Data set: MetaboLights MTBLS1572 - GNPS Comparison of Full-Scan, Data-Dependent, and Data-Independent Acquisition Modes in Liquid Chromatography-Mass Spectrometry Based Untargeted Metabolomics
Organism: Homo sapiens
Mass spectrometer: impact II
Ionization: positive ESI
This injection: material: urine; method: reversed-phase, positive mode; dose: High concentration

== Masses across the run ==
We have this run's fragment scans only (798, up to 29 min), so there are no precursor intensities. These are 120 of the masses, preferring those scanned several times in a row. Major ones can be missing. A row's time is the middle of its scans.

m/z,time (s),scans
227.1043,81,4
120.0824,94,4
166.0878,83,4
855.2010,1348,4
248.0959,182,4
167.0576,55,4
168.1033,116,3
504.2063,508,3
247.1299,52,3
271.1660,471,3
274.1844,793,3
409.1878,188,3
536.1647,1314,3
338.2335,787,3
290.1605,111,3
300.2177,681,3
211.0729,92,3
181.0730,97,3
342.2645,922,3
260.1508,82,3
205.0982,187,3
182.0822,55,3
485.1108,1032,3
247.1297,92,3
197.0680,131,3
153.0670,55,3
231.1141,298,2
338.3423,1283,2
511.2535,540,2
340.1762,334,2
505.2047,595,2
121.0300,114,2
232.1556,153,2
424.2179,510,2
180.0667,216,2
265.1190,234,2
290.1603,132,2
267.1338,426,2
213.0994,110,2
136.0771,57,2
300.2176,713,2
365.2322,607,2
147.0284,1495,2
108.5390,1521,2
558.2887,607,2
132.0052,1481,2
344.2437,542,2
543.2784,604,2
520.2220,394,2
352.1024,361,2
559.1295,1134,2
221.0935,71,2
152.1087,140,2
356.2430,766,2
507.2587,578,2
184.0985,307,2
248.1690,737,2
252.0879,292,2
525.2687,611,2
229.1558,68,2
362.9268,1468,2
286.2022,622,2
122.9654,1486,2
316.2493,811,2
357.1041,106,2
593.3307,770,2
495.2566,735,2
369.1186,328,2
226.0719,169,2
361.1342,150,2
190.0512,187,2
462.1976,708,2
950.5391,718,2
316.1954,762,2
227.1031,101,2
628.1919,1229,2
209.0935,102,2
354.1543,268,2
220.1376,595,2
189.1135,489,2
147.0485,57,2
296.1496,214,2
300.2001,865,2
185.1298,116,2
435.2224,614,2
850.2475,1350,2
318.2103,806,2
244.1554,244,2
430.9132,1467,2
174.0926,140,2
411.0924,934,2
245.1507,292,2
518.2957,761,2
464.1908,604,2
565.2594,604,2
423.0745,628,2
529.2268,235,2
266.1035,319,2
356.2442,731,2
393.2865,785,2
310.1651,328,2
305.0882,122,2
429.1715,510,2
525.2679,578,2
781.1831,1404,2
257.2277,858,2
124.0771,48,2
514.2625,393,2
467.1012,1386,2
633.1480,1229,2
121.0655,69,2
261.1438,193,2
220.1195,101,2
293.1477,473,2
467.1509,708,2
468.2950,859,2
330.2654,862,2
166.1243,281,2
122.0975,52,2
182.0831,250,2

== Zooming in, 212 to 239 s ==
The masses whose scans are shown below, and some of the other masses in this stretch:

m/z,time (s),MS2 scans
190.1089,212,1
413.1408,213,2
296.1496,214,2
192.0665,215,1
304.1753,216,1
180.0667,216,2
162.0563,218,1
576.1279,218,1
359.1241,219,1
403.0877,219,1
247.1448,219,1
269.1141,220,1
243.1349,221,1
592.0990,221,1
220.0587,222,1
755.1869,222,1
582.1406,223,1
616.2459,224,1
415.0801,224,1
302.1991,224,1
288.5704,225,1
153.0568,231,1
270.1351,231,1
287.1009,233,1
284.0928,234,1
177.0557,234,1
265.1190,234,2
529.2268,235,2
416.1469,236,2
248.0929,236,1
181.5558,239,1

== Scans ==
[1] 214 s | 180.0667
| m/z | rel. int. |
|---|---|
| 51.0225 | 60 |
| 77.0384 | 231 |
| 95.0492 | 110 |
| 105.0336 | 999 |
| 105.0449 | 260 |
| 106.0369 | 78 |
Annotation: Peaks explained: 105.0336 C7H5O+, 95.0492 C6H7O+, 77.0384 C6H5+. [M+H]+, C9H9NO3, O=C(NCC(=O)O)c1ccccc1, Hippuric acid [level 2]. Belongs to Benzene and substituted derivatives.

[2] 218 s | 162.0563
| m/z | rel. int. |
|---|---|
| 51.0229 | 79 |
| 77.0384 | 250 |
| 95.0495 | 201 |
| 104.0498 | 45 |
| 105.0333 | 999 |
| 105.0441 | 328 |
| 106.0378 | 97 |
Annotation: Appears at about the same time as scan 1, and the two masses fit one molecule, C9H9NO3, as [M+H]+ there and [M+H-H2O]+ here. The ion is then C9H8NO2+.

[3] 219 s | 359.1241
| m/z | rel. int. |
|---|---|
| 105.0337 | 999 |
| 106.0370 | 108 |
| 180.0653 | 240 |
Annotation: Appears at about the same time as scan 1, and together they fit one molecule, C9H9NO3, as [M+H]+ there and [2M+H]+ here. The ion is then C18H19N2O6+.

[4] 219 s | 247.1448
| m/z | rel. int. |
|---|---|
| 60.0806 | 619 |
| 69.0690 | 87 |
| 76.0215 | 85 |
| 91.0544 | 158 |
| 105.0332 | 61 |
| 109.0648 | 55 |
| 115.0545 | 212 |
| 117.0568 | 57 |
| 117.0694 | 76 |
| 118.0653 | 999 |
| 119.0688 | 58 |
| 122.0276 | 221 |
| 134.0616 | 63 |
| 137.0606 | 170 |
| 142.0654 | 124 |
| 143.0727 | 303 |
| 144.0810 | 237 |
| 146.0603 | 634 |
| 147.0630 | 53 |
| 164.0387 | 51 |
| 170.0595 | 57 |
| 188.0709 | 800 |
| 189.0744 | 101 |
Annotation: Assigned product ions: 188.0709 C11H10NO2+, 146.0603 C9H8NO+, 118.0653 C8H8N+, 60.0806 C3H10N+. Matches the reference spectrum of Hypaphorine. Formula C14H18N2O2, ion [M+H]+, structure C[N+](C)(C)C(Cc1c[nH]c2ccccc12)C(=O)[O-]. Class: Organic acids and derivatives / Carboxylic acids and derivatives.

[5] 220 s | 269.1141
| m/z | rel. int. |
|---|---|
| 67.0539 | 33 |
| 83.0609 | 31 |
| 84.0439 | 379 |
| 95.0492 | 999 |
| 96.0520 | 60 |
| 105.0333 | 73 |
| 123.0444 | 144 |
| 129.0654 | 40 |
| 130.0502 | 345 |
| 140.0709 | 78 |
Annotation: Likely formula C12H16N2O5 ([M+H]+, ion C12H17N2O5+). (p = 0.98) Likely class: Carboxylic acids and derivatives.

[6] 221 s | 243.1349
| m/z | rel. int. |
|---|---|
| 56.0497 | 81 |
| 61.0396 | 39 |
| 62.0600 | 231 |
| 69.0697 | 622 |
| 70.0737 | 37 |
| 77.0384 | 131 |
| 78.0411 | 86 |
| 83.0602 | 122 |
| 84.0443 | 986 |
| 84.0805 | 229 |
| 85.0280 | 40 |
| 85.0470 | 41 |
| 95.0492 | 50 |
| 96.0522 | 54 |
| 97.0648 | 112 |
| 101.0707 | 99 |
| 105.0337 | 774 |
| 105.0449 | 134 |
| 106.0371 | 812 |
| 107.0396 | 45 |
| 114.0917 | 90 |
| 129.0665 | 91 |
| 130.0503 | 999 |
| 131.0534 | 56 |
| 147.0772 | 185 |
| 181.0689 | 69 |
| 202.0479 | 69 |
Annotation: Fragments: 130.0503 C5H8NO3+, 84.0443 C4H6NO+. Best ion formula, uncertain: C11H19N2O4+. (p = 0.66)

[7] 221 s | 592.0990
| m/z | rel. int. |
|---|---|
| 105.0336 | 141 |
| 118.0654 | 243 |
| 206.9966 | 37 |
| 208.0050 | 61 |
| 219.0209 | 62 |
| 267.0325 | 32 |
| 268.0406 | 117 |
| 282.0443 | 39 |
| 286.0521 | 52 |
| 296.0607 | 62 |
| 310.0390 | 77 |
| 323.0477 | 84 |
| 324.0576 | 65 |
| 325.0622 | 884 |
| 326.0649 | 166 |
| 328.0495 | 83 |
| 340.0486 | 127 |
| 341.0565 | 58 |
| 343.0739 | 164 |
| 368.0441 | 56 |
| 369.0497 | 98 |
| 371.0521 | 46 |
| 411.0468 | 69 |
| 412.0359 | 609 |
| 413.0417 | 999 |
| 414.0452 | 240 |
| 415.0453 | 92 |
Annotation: Precursor loses C6H12O6 to 412.0359. Small ions: 118.0654 C8H8N+. Ranked ion formulas (unconfirmed): C25H22NO16+, score 0.22; C22H26NO16S+, score 0.14.

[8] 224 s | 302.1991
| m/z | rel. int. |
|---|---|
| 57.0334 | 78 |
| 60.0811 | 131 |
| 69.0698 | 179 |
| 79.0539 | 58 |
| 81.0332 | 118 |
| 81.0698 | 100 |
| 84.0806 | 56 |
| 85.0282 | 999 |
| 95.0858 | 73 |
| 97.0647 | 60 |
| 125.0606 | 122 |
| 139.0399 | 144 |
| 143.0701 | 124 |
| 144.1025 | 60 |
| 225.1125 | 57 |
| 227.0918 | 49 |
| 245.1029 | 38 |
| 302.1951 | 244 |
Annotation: Assigned product ions: 139.0399 C7H7O3+, 85.0282 C4H5O2+, 69.0698 C5H9+, 60.0811 C3H10N+. [M+H]+ of CAR 8:1;O, C15H27NO5 (rule-based lipid annotation).

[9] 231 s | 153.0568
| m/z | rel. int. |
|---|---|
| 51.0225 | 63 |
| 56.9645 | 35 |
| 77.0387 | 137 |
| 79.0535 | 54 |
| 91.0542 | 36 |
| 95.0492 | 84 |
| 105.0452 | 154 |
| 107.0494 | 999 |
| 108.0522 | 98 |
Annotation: Fragment formulas: 107.0494 C7H7O+, 77.0387 C6H5+. Likely formula C8H8O3 ([M+H]+, ion C8H9O3+). (p = 0.89)

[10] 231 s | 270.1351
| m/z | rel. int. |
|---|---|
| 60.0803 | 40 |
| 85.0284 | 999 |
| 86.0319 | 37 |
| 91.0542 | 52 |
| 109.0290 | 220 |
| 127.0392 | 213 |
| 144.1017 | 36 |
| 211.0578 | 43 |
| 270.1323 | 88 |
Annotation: Fragments: 109.0290 C6H5O2+, 85.0284 C4H5O2+. Ion formula C13H20NO5+; adduct and structure open. (p = 0.99)

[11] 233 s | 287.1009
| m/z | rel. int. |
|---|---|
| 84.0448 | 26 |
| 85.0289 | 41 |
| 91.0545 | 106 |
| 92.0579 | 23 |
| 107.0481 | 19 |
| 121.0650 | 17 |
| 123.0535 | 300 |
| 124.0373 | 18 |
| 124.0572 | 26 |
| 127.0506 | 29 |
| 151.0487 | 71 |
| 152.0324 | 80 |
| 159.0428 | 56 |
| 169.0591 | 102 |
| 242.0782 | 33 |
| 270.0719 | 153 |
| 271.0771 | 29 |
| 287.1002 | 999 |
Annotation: Fragment formulas: 270.0719 C13H13NNaO4+, 169.0591 C5H10N2NaO3+, 123.0535 C4H8N2NaO+, 91.0545 C7H7+. C13H16N2O4, seen as [M+Na]+; assigned to Phenylacetylglutamine, NC(=O)CCC(NC(=O)Cc1ccccc1)C(=O)O. (p = 0.92). Likely class: Carboxylic acids and derivatives.
Candidates for C13H16N2O4 [M+Na]+, with the chance of each: Phenylacetylglutamine, NC(=O)CCC(NC(=O)Cc1ccccc1)C(=O)O, p=92%; other, p=8%

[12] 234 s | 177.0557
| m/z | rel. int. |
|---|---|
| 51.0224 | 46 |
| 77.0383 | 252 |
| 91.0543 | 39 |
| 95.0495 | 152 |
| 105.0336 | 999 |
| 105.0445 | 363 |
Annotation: Ion formula C10H9O3+; adduct and structure open. (p = 0.99)

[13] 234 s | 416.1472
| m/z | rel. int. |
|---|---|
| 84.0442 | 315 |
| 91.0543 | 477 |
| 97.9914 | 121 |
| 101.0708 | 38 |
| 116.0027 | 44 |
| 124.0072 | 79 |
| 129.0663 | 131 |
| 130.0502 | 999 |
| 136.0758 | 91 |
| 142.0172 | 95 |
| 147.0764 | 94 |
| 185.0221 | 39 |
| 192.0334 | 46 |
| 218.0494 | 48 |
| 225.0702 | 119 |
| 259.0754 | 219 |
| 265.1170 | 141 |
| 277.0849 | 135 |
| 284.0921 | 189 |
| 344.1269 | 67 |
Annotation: Small ions: 130.0502 C5H8NO3+, 91.0543 C7H7+. Possible markers: 91.0543 (benzyl or tropylium).

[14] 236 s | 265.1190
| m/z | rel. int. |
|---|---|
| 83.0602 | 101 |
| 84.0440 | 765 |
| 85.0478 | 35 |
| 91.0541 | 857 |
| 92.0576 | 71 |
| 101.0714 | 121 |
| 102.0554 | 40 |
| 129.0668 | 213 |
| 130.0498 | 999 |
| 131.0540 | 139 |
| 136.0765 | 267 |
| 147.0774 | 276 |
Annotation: Elutes with scan 11, and the two masses fit one molecule, C13H16N2O4, as [M+Na]+ there and [M+H]+ here. Characteristic ions: 91.0541 benzyl/tropylium. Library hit: Phenylacetylglutamine; C13H16N2O4; [M+H]+; N=C(O)CCC(N=C(O)Cc1ccccc1)C(=O)O. Class: Carboxylic acids and derivatives.

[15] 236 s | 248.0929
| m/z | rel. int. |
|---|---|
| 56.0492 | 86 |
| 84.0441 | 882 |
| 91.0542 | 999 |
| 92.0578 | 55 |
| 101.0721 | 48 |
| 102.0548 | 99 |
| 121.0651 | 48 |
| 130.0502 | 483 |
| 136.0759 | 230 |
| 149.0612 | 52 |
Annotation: Peaks explained: 91.0542 C7H7+, 84.0441 C4H6NO+. [M+H-H2O]+ of C13H15NO5; a weak lead is N-Phenylacetylglutamic acid, O=C(O)CCC(NC(=O)Cc1ccccc1)C(=O)O or something close to it. (p = 0.61). Likely class: Carboxylic acids and derivatives.
Candidates for C13H15NO5 [M+H-H2O]+, with the chance of each: N-Phenylacetylglutamic acid, O=C(O)CCC(NC(=O)Cc1ccccc1)C(=O)O, p=44%; other, p=56%

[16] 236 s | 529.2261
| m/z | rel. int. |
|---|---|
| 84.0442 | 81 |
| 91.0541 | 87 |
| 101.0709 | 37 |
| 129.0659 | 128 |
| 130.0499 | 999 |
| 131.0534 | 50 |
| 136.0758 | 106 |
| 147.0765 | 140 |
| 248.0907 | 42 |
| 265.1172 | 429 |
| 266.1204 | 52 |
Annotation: Appears at about the same time as scan 11, and the two masses fit one molecule, C13H16N2O4, as [M+Na]+ there and [2M+H]+ here. So this ion is probably C26H33N4O8+.

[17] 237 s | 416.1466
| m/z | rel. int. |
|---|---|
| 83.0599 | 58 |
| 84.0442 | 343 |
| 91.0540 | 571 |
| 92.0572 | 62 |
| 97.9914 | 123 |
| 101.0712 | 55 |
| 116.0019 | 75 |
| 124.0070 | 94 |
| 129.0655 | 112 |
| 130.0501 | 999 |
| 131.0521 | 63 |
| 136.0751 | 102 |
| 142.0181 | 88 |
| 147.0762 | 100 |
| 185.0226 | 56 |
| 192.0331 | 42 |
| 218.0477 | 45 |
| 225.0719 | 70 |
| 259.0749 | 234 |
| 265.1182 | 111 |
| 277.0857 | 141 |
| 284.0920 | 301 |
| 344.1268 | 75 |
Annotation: Small ions: 130.0501 C5H8NO3+, 101.0712 C4H9N2O+.

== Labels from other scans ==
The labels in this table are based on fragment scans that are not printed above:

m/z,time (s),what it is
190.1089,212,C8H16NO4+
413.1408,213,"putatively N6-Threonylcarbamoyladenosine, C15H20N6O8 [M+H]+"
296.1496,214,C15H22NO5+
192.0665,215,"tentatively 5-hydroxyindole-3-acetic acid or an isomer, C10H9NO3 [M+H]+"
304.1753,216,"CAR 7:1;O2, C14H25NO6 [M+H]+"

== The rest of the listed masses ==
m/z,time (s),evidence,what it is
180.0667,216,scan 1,"putatively Hippuric acid, C9H9NO3 [M+H]+"
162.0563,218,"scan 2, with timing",probably [M+H-H2O]+ of the molecule that gives 180.0667 (putatively Hippuric acid)
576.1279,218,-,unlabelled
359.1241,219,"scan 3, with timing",probably [2M+H]+ of the molecule that gives 180.0667 (putatively Hippuric acid)
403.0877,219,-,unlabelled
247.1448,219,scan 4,"putatively Hypaphorine, C14H18N2O2 [M+H]+"
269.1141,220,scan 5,probably C12H16N2O5 [M+H]+
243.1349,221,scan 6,tentatively C11H19N2O4+
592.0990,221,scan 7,unlabelled
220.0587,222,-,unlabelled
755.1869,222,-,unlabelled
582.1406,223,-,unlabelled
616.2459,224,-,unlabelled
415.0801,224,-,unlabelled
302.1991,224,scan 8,"CAR 8:1;O, C15H27NO5 [M+H]+"
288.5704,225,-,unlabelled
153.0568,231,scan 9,probably C8H8O3 [M+H]+
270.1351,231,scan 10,C13H20NO5+
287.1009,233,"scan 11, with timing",probably [M+Na]+ of the molecule that gives 265.1190 (putatively Phenylacetylglutamine)
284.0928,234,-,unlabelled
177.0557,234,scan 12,C10H9O3+
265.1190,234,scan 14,"putatively Phenylacetylglutamine, C13H16N2O4 [M+H]+"
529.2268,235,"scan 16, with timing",probably [2M+H]+ of the molecule that gives 265.1190 (putatively Phenylacetylglutamine)
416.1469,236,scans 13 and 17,unlabelled
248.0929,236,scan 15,"tentatively N-Phenylacetylglutamic acid or an isomer, C13H15NO5 [M+H-H2O]+"
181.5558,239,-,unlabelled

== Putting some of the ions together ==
- At 216 s, 3 masses probably come from one molecule, putatively Hippuric acid (C9H9NO3): 180.0667 [M+H]+, 162.0563 [M+H-H2O]+ and 359.1241 [2M+H]+.
- At 234 s, 3 masses probably come from one molecule, putatively Phenylacetylglutamine (C13H16N2O4): 265.1190 [M+H]+, 287.1009 [M+Na]+ and 529.2268 [2M+H]+.